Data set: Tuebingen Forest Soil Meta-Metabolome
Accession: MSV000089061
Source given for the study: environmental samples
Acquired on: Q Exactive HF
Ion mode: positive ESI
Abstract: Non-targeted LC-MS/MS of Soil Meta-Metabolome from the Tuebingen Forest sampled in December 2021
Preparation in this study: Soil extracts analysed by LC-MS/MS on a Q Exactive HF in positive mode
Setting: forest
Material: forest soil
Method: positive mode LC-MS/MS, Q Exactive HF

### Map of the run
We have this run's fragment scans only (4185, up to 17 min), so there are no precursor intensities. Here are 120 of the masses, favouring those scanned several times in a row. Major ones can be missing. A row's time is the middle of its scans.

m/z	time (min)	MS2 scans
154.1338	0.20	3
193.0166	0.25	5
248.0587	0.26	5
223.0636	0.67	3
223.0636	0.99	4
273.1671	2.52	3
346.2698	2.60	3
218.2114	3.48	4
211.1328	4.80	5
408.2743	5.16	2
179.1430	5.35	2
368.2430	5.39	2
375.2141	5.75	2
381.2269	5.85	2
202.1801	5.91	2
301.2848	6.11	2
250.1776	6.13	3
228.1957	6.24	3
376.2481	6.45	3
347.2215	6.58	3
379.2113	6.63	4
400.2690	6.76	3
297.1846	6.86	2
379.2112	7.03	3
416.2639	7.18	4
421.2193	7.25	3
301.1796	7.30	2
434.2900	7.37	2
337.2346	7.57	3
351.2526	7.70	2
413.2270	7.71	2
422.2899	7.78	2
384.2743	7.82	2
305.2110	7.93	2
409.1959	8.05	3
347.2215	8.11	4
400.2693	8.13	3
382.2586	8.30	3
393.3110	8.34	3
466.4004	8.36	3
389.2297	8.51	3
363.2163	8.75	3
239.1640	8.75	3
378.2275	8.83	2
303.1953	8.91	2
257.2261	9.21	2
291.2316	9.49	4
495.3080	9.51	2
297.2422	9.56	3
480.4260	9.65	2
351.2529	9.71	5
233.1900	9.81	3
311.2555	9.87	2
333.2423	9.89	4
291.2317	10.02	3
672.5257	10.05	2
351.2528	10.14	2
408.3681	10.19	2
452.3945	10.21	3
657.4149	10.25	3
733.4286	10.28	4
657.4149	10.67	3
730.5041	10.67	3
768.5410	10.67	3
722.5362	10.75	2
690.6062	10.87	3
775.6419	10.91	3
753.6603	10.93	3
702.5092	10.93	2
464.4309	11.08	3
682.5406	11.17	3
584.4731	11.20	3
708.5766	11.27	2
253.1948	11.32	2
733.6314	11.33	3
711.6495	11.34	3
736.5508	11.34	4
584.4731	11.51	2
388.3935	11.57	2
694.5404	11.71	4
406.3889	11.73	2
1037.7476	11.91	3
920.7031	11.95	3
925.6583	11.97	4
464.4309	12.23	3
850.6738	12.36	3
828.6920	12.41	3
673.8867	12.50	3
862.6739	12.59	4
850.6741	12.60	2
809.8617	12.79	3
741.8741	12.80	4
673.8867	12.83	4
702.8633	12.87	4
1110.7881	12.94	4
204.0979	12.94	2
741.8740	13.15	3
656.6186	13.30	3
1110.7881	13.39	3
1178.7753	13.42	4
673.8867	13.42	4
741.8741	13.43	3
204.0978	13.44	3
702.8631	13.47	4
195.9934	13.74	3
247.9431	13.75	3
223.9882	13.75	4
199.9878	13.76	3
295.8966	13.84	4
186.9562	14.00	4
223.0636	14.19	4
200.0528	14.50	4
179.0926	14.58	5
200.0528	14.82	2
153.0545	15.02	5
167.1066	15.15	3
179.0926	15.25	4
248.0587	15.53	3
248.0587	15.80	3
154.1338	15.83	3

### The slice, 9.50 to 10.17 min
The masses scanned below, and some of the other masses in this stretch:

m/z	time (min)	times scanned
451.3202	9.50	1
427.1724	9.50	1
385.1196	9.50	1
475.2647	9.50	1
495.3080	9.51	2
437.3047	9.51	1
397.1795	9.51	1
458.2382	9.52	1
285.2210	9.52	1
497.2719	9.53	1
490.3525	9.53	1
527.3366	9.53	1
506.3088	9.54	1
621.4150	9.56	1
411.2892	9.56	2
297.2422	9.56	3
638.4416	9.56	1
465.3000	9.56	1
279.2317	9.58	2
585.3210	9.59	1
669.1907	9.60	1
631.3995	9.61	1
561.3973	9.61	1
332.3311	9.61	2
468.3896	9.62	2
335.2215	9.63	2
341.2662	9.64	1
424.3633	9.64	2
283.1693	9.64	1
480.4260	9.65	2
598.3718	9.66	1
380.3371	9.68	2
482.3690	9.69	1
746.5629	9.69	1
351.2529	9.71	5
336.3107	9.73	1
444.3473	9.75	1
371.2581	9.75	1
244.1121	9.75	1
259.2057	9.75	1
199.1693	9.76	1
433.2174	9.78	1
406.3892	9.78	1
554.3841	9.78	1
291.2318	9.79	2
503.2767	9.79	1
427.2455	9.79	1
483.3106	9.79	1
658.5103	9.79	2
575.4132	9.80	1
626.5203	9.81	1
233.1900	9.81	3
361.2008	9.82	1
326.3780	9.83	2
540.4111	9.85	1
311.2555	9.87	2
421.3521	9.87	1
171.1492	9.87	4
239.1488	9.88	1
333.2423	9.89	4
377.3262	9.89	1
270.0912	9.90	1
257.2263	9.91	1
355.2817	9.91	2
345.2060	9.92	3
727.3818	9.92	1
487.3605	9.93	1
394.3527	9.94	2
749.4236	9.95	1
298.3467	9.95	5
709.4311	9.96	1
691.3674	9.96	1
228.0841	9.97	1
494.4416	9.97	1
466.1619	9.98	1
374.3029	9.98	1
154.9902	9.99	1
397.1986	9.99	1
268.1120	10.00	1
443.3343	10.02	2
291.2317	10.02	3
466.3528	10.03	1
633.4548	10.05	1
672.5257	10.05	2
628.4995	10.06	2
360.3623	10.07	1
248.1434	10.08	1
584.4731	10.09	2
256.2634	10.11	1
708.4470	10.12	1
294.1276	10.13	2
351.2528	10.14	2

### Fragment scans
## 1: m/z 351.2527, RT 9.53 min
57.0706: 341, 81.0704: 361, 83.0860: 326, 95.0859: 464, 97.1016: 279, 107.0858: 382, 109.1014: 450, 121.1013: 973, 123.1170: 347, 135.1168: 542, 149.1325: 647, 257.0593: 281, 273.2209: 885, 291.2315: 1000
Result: Likely formula C21H34O4 ([M+H]+, ion C21H35O4+). (p = 0.97). Likely class: Prenol lipids.
Peak assignments: m/z 57.0706 C4H9+; m/z 81.0704 C6H9+; m/z 83.0860 C6H11+; m/z 95.0859 C7H11+; m/z 97.1016 C7H13+; m/z 107.0858 C8H11+; m/z 109.1014 C8H13+; m/z 123.1170 C9H15+; m/z 135.1168 C10H15+; m/z 149.1325 C11H17+; m/z 273.2209 C19H29O+ loss of C2H6O3; m/z 291.2315 C19H31O2+ loss of C2H4O2

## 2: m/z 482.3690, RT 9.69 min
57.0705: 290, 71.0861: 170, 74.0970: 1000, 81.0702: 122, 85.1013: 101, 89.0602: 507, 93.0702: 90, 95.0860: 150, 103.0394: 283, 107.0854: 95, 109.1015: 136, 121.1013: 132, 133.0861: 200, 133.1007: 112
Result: Composition C24H52NO8+; not identified further. This scan alone may not settle the call. (p = 0.97).
Peak assignments: m/z 57.0705 C4H9+; m/z 71.0861 C5H11+; m/z 81.0702 C6H9+; m/z 85.1013 C6H13+; m/z 89.0602 C4H9O2+; m/z 93.0702 C7H9+; m/z 95.0860 C7H11+; m/z 103.0394 C4H7O3+; m/z 107.0854 C8H11+; m/z 109.1015 C8H13+

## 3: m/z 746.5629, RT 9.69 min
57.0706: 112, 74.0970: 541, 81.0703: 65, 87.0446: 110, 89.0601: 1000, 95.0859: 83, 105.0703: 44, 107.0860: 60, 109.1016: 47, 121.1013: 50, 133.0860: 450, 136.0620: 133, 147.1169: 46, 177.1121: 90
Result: Ion formula probably C37H80NO13+. (p = 0.88). Likely class: Organooxygen compounds. This scan alone may not settle the call.
Peak assignments: m/z 57.0706 C4H9+; m/z 81.0703 C6H9+; m/z 87.0446 C4H7O2+; m/z 89.0601 C4H9O2+; m/z 95.0859 C7H11+; m/z 105.0703 C8H9+; m/z 107.0860 C8H11+; m/z 109.1016 C8H13+; m/z 147.1169 C11H15+; m/z 177.1121 C8H17O4+

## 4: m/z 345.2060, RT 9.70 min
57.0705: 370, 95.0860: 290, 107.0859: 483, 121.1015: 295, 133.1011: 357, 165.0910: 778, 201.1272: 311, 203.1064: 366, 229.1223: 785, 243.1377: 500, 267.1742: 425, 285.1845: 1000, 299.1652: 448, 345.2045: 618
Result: Likely formula C21H28O4 ([M+H]+, ion C21H29O4+). (p = 0.74).
Peak assignments: m/z 57.0705 C4H9+; m/z 95.0860 C7H11+; m/z 107.0859 C8H11+; m/z 165.0910 C10H13O2+; m/z 201.1272 C14H17O+; m/z 203.1064 C13H15O2+; m/z 229.1223 C15H17O2+; m/z 243.1377 C16H19O2+; m/z 267.1742 C19H23O+ loss of C2H6O3; m/z 285.1845 C19H25O2+ loss of C2H4O2; m/z 299.1652 C19H23O3+ loss of C2H6O; m/z 345.2045 C21H29O4+ precursor

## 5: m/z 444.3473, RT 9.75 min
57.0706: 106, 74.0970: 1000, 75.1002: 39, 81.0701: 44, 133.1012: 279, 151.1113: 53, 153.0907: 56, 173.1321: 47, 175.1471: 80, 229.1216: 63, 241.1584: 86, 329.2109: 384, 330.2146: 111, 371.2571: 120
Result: Likely formula C28H45NO3 ([M+H]+, ion C28H46NO3+). (p = 0.78).
Possible structures for C28H45NO3 [M+H]+ (probability): CC(C)CNC(=O)CCC(C)C1CCC2C3C(=O)CC4CC(=O)CCC4(C)C3CCC12C (in silico) 0.15; CC1CC2NC(=O)C=CC2(C)C2CCC3(C)C(C(C)CCC(=O)OC(C)(C)C)CCC3C12 0.03; not listed 0.82
Peak assignments: m/z 57.0706 C4H9+; m/z 74.0970 C4H12N+; m/z 81.0701 C6H9+; m/z 151.1113 C10H15O+; m/z 153.0907 C9H13O2+; m/z 173.1321 C13H17+; m/z 241.1584 C17H21O+; m/z 329.2109 C21H29O3+

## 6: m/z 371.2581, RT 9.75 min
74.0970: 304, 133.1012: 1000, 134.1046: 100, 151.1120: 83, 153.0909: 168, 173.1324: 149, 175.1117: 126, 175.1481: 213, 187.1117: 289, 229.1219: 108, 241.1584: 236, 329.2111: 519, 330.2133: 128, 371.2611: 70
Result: Composition C24H35O3+; not identified further. (p = 0.95).
Peak assignments: m/z 151.1120 C10H15O+; m/z 153.0909 C9H13O2+; m/z 173.1324 C13H17+; m/z 175.1117 C12H15O+; m/z 175.1481 C13H19+; m/z 187.1117 C13H15O+; m/z 229.1219 C15H17O2+; m/z 241.1584 C17H21O+; m/z 329.2111 C21H29O3+ loss of C3H6; m/z 371.2611 C24H35O3+ precursor

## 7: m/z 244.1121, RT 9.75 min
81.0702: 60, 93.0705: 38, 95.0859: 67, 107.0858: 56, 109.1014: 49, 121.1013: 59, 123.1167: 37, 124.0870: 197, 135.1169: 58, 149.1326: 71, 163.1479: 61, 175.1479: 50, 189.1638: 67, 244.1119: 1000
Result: Low-mass fragments fit 124.0870 C6H10N3+, 123.1167 C9H15+, 109.1014 C8H13+, 107.0858 C8H11+, 95.0859 C7H11+, 81.0702 C6H9+. Formula: undetermined. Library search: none.

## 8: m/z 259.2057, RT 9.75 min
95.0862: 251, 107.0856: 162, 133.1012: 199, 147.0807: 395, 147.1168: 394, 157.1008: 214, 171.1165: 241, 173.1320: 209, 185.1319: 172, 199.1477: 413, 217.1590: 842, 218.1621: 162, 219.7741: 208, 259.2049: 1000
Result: Composition C18H27O+; not identified further. (p = 0.99).
Peak assignments: m/z 95.0862 C7H11+; m/z 107.0856 C8H11+; m/z 147.0807 C10H11O+; m/z 147.1168 C11H15+; m/z 157.1008 C12H13+; m/z 171.1165 C13H15+ loss of C5H12O; m/z 173.1320 C13H17+ loss of C5H10O; m/z 185.1319 C14H17+ loss of C4H10O; m/z 199.1477 C15H19+ loss of C3H8O; m/z 217.1590 C15H21O+ loss of C3H6; m/z 259.2049 C18H27O+ precursor

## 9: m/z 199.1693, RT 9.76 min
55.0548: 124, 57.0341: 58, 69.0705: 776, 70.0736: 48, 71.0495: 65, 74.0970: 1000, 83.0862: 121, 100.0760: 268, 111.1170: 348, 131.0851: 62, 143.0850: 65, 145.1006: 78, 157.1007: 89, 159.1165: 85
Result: Composition C12H23O2+; not identified further. (p = 0.98).
Possible structures (probability): CC(C)C(=O)OCC(C)(C)C(O)C(C)C as [M+H-H2O]+ 0.12; [(E)-6-methylhept-4-enyl] 2-methylpropanoate, CC(C)C=CCCCOC(=O)C(C)C as [M+H]+ 0.03; not listed 0.85
Peak assignments: m/z 55.0548 C4H7+; m/z 57.0341 C3H5O+; m/z 69.0705 C5H9+; m/z 71.0495 C4H7O+; m/z 83.0862 C6H11+; m/z 111.1170 C8H15+ loss of C4H8O2

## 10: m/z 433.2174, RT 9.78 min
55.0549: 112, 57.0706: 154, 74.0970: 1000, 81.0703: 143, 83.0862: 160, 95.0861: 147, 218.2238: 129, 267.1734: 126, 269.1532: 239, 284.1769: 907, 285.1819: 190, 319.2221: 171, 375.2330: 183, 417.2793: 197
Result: Low-mass fragments fit 81.0703 C6H9+. Formula: undetermined. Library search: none.

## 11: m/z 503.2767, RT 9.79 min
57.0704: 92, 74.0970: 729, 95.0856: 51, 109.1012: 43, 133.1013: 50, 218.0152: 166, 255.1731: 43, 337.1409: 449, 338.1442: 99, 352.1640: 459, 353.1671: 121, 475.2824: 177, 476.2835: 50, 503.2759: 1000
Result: Neutral losses: CO to 475.2824. Low-mass fragments fit 109.1012 C8H13+, 95.0856 C7H11+, 74.0970 C4H12N+, 57.0704 C4H9+. Formula: undetermined. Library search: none.

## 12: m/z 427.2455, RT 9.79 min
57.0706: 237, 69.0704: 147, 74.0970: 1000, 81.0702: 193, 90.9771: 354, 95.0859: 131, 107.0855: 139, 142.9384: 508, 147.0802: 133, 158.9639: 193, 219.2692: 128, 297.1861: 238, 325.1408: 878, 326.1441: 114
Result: Likely formula C24H36O5 ([M+Na]+, ion C24H36NaO5+). This ion alone may not settle the call. (p = 0.70).
Peak assignments: m/z 57.0706 C4H9+; m/z 69.0704 C5H9+; m/z 81.0702 C6H9+; m/z 95.0859 C7H11+; m/z 107.0855 C8H11+; m/z 147.0802 C10H11O+; m/z 297.1861 C20H25O2+; m/z 325.1408 C18H22NaO4+

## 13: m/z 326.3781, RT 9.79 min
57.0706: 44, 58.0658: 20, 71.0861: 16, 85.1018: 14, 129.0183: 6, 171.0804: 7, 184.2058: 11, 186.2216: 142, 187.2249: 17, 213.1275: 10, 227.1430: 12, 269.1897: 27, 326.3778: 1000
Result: Didecyl-dimethylammonium, CCCCCCCCCC[N+](C)(C)CCCCCCCCCC or a close isomer (C22H48N, [M]+). (p = 0.94). Likely class: Organonitrogen compounds.
Peak assignments: m/z 57.0706 C4H9+; m/z 58.0658 C3H8N+; m/z 71.0861 C5H11+; m/z 85.1018 C6H13+; m/z 184.2058 C12H26N+; m/z 186.2216 C12H28N+; m/z 326.3778 C22H48N+ precursor

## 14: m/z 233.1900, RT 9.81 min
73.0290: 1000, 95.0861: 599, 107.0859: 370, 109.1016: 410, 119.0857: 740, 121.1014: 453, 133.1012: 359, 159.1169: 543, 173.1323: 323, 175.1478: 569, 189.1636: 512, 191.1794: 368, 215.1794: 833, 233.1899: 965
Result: Composition C16H25O+; not identified further. (p = 1.00).
Peak assignments: m/z 95.0861 C7H11+; m/z 107.0859 C8H11+; m/z 109.1016 C8H13+; m/z 119.0857 C9H11+; m/z 159.1169 C12H15+ loss of C4H10O; m/z 173.1323 C13H17+ loss of C3H8O; m/z 175.1478 C13H19+ loss of C3H6O; m/z 189.1636 C14H21+ loss of C2H4O; m/z 191.1794 C14H23+ loss of C2H2O; m/z 215.1794 C16H23+ loss of H2O; m/z 233.1899 C16H25O+ precursor

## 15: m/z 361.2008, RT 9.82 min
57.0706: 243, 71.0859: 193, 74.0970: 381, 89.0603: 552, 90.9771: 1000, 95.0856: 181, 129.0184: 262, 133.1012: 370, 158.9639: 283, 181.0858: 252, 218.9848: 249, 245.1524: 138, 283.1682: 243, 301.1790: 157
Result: Ion formula probably C21H29O5+. (p = 0.83).
Peak assignments: m/z 57.0706 C4H9+; m/z 71.0859 C5H11+; m/z 95.0856 C7H11+; m/z 129.0184 C5H5O4+; m/z 181.0858 C10H13O3+

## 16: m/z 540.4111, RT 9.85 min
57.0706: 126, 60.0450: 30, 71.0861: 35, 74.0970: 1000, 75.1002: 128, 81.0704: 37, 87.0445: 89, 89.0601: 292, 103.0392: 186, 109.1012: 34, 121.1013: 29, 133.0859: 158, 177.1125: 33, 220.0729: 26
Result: Ion formula probably C27H58NO9+. (p = 0.53).
Peak assignments: m/z 57.0706 C4H9+; m/z 87.0445 C4H7O2+; m/z 89.0601 C4H9O2+; m/z 103.0392 C4H7O3+

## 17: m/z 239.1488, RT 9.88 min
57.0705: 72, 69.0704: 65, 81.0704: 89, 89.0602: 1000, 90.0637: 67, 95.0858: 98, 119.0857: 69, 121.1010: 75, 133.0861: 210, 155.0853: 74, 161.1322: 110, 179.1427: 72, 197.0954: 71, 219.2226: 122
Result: Likely formula C10H22O6 ([M+H]+, ion C10H23O6+). (p = 0.83).
Possible structures for C10H22O6 [M+H]+ (probability): pentaethylene glycol, OCCOCCOCCOCCOCCO 0.35; not listed 0.65
Peak assignments: m/z 57.0705 C4H9+; m/z 69.0704 C5H9+; m/z 81.0704 C6H9+; m/z 89.0602 C4H9O2+; m/z 95.0858 C7H11+; m/z 119.0857 C9H11+

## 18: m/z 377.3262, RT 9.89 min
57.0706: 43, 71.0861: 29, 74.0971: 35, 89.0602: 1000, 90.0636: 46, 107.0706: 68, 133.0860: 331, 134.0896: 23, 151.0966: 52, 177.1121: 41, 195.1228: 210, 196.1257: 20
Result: Tentatively 2-[2-[2-(2-tridecoxyethoxy)ethoxy]ethoxy]ethanol, CCCCCCCCCCCCCOCCOCCOCCOCCO or a related isomer (C21H44O5, [M+H]+). (p = 0.57). Likely class: Organooxygen compounds.
Peak assignments: m/z 57.0706 C4H9+; m/z 107.0706 C4H11O3+; m/z 151.0966 C6H15O4+; m/z 195.1228 C8H19O5+

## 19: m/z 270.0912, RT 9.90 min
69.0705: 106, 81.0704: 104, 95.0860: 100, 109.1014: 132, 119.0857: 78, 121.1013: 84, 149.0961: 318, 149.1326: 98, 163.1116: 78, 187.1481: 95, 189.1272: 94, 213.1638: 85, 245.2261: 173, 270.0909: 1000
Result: Low-mass fragments fit 149.1326 C11H17+, 149.0961 C10H13O+, 119.0857 C9H11+, 109.1014 C8H13+, 95.0860 C7H11+. Formula: undetermined. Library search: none.

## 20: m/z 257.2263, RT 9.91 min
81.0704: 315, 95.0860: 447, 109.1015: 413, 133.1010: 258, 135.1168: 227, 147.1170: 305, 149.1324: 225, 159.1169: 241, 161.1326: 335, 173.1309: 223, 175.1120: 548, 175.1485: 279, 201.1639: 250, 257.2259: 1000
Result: Composition C19H29+; not identified further. (p = 1.00).
Possible structures (probability): Androstane-3,17-diol, CC12CCC3C(CCC4CC(O)CCC43C)C1CCC2O as [M+H-2H2O]+ 0.08; CC12CCCC1C1CC=C3CC(O)CCC3(C)C1CC2 as [M+H-H2O]+ 0.08; CC12CCCC=C1CCC1C2CCC2(C)C(O)CCC12 as [M+H-H2O]+ 0.08; not listed 0.76
Peak assignments: m/z 81.0704 C6H9+; m/z 95.0860 C7H11+; m/z 109.1015 C8H13+; m/z 135.1168 C10H15+; m/z 147.1170 C11H15+; m/z 149.1324 C11H17+; m/z 159.1169 C12H15+ loss of C7H14; m/z 161.1326 C12H17+ loss of C7H12; m/z 175.1485 C13H19+ loss of C6H10; m/z 201.1639 C15H21+ loss of C4H8; m/z 257.2259 C19H29+ precursor

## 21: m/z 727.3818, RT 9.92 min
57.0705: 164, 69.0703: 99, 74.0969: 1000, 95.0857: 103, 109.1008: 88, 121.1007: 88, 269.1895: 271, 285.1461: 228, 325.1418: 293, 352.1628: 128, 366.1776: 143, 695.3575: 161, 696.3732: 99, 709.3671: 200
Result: Neutral losses: CH4O to 695.3575. Low-mass fragments fit 95.0857 C7H11+, 74.0969 C4H12N+, 69.0703 C5H9+. Formula: undetermined. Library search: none.

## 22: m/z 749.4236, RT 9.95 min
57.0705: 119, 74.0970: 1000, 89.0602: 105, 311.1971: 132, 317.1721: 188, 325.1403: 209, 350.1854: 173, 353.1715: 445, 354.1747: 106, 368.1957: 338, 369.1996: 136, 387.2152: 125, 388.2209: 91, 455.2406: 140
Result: Low-mass fragments fit 89.0602 C4H9O2+. Formula: undetermined. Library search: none.

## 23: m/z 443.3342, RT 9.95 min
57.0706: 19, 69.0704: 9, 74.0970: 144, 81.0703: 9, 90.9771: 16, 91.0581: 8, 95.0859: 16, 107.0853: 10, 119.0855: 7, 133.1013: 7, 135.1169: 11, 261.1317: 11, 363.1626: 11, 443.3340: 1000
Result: Ion formula probably C23H48NaO6+.

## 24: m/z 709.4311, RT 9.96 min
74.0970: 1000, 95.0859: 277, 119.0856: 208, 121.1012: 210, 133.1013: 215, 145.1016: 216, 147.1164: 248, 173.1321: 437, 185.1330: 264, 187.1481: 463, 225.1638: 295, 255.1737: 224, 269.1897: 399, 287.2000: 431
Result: Low-mass fragments fit 145.1016 C11H13+, 119.0856 C9H11+, 95.0859 C7H11+, 74.0970 C4H12N+. Formula: undetermined. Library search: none.

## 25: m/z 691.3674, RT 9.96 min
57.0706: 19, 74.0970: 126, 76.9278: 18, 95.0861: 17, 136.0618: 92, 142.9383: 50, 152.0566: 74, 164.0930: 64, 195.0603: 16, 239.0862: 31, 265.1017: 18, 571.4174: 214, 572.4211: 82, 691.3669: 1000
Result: Low-mass fragments fit 164.0930 C7H10N5+, 136.0618 C5H6N5+, 95.0861 C7H11+. Often a marker: 136.0618 (protonated adenine); isomers are possible. Formula: undetermined. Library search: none.

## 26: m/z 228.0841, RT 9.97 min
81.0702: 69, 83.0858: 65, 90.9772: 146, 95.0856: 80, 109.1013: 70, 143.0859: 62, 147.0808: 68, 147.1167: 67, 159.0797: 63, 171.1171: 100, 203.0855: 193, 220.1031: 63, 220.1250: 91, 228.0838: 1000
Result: Low-mass fragments fit 143.0859 C11H11+. Formula: undetermined. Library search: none.

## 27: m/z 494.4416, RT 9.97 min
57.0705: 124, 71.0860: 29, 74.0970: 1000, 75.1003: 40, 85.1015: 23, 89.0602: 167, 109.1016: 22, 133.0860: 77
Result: Ion formula probably C27H60NO6+. (p = 0.81).
Peak assignments: m/z 57.0705 C4H9+

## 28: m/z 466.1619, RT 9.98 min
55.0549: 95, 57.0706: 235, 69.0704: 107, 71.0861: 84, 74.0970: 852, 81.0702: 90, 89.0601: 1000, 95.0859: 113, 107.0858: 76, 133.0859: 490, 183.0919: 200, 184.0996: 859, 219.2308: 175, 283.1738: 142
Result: Low-mass fragments fit 107.0858 C8H11+, 95.0859 C7H11+, 89.0601 C4H9O2+, 81.0702 C6H9+, 69.0704 C5H9+. Often a marker: 89.0601 (polyethylene glycol unit); isomers are possible. Formula: undetermined. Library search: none.

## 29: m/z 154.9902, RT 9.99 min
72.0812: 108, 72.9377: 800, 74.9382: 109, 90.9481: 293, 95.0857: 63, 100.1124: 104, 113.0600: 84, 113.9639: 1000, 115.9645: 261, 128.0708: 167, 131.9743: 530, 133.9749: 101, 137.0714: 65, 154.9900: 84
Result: Likely inorganic or metal-containing ion. (p = 0.80)

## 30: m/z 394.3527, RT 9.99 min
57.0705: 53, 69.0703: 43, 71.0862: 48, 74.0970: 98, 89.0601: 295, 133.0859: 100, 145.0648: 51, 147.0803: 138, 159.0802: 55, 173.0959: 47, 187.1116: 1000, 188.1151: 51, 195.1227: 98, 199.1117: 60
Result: Appears at about the same time as scan 18, and the two masses fit one molecule, C21H44O5, as [M+H]+ there and [M+NH4]+ here. So this ion is probably C21H48NO5+.

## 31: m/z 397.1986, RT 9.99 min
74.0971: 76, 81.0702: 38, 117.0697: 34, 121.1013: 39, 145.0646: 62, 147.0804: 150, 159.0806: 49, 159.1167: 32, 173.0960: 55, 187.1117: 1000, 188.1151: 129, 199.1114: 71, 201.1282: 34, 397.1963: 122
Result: Ion formula probably C22H30NaO5+. (p = 0.61).
Peak assignments: m/z 145.0646 C10H9O+; m/z 147.0804 C10H11O+; m/z 159.0806 C11H11O+; m/z 173.0960 C12H13O+; m/z 187.1117 C13H15O+; m/z 199.1114 C14H15O+; m/z 397.1963 C22H30NaO5+ precursor

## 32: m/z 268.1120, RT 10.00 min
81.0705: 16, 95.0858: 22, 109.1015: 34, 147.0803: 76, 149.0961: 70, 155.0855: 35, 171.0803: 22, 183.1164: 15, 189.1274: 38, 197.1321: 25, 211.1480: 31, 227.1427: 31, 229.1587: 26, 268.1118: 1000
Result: Low-mass fragments fit 149.0961 C10H13O+, 147.0803 C10H11O+, 109.1015 C8H13+, 95.0858 C7H11+. Formula: undetermined. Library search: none.

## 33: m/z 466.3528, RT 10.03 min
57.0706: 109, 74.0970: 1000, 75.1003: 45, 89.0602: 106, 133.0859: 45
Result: Ion formula probably C27H48NO5+. This scan alone may not settle the call. (p = 0.80).
Peak assignments: m/z 57.0706 C4H9+; m/z 74.0970 C4H12N+

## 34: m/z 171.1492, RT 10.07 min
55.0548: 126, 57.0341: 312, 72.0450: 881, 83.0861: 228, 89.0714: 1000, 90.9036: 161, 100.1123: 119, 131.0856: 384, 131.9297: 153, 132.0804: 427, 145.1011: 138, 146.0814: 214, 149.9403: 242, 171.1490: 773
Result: Likely formula C9H18N2O ([M+H]+, ion C9H19N2O+). (p = 0.76).
Possible structures for C9H18N2O [M+H]+ (probability): 3-Cyclohexyl-1,1-dimethylurea, CN(C)C(=O)NC1CCCCC1 0.15; not listed 0.85
Peak assignments: m/z 55.0548 C4H7+; m/z 57.0341 C3H5O+; m/z 72.0450 C3H6NO+ loss of C6H13N; m/z 83.0861 C6H11+ loss of C3H8N2O; m/z 89.0714 C3H9N2O+ loss of C6H10; m/z 100.1123 C6H14N+ loss of C3H5NO; m/z 171.1490 C9H19N2O+ precursor

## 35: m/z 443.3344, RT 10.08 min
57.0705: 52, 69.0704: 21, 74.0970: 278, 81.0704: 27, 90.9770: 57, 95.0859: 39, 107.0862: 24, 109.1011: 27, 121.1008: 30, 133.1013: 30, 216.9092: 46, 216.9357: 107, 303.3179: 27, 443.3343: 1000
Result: Ion formula probably C23H48NaO6+. This scan alone may not settle the call.

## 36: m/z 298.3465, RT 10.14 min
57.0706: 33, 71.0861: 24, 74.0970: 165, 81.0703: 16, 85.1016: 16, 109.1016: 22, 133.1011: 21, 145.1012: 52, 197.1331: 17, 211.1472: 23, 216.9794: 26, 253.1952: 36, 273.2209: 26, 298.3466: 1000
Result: Composition C20H44N+; not identified further.

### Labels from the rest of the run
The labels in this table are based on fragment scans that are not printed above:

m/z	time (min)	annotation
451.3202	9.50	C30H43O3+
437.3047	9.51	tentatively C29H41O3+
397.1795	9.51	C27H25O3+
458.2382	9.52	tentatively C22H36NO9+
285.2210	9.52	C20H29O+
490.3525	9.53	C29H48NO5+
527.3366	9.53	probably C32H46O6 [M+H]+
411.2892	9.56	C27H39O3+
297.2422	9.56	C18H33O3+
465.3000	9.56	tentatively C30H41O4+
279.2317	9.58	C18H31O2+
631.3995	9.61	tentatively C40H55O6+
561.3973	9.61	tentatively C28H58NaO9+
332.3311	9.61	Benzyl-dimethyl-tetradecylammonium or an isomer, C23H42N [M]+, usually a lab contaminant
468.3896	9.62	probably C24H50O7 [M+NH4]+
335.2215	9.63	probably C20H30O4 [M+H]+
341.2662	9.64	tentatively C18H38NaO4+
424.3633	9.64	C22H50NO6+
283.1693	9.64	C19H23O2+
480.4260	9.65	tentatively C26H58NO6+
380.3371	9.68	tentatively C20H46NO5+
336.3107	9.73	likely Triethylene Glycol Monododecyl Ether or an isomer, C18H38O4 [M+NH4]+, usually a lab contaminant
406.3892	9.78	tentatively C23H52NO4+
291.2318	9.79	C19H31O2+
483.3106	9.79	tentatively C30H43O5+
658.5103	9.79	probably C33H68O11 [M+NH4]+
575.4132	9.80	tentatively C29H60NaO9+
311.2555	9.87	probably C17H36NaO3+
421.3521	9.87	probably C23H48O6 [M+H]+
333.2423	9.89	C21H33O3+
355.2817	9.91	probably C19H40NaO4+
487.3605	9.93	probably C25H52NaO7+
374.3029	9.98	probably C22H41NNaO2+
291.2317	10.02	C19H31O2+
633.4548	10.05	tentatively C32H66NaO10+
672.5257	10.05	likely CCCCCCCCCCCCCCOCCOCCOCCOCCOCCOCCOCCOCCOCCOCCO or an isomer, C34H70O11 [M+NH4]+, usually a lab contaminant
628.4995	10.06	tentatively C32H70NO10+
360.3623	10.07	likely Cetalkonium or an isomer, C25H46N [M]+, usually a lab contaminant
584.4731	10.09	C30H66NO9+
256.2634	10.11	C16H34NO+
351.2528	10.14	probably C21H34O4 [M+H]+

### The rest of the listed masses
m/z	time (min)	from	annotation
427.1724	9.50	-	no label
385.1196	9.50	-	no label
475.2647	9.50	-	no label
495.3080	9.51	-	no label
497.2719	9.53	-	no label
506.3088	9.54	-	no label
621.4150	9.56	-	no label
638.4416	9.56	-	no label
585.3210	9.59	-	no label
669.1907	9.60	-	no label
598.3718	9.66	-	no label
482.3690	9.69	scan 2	probably C24H52NO8+
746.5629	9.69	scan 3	tentatively C37H80NO13+
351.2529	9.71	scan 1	probably C21H34O4 [M+H]+
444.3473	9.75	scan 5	probably C28H45NO3 [M+H]+
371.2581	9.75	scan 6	C24H35O3+
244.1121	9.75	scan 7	no label
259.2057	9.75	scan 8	C18H27O+
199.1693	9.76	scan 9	C12H23O2+
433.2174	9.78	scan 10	no label
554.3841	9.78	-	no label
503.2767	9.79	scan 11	no label
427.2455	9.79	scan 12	probably C24H36O5 [M+Na]+
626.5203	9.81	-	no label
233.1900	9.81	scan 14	C16H25O+
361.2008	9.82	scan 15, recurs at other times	tentatively C21H29O5+ (perhaps background, or a peak's tail)
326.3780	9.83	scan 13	Didecyl-dimethylammonium or an isomer, C22H48N [M]+, usually a lab contaminant
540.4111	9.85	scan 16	tentatively C27H58NO9+
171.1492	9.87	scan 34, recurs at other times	probably C9H18N2O [M+H]+ (perhaps background, or a peak's tail)
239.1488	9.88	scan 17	probably C10H22O6 [M+H]+
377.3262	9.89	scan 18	tentatively 2-[2-[2-(2-tridecoxyethoxy)ethoxy]ethoxy]ethanol or an isomer, C21H44O5 [M+H]+, usually a lab contaminant
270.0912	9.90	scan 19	no label
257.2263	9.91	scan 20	C19H29+
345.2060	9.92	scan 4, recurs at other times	probably C21H28O4 [M+H]+ (perhaps background, or a peak's tail)
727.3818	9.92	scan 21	no label
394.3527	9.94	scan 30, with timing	probably [M+NH4]+ of the molecule that gives 377.3262 (C21H44O5), usually a lab contaminant
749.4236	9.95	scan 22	no label
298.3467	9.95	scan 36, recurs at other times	probably C20H44N+ (perhaps background, or a peak's tail)
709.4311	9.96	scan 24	no label
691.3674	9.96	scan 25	no label
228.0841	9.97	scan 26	no label
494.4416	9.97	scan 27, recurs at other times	tentatively C27H60NO6+ (perhaps background, or a peak's tail)
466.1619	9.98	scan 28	no label
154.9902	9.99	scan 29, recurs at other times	probably an inorganic or metal-containing ion (perhaps background, or a peak's tail)
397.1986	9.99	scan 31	tentatively C22H30NaO5+
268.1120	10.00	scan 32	no label
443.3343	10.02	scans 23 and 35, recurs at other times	tentatively C23H48NaO6+ (perhaps background, or a peak's tail)
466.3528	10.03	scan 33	tentatively C27H48NO5+
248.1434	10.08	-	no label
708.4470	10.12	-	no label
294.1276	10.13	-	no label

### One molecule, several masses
- At 9.89 min, 2 masses probably come from one molecule, tentatively 2-[2-[2-(2-tridecoxyethoxy)ethoxy]ethoxy]ethanol or an isomer (C21H44O5), usually a lab contaminant: 377.3262 [M+H]+ and 394.3527 [M+NH4]+.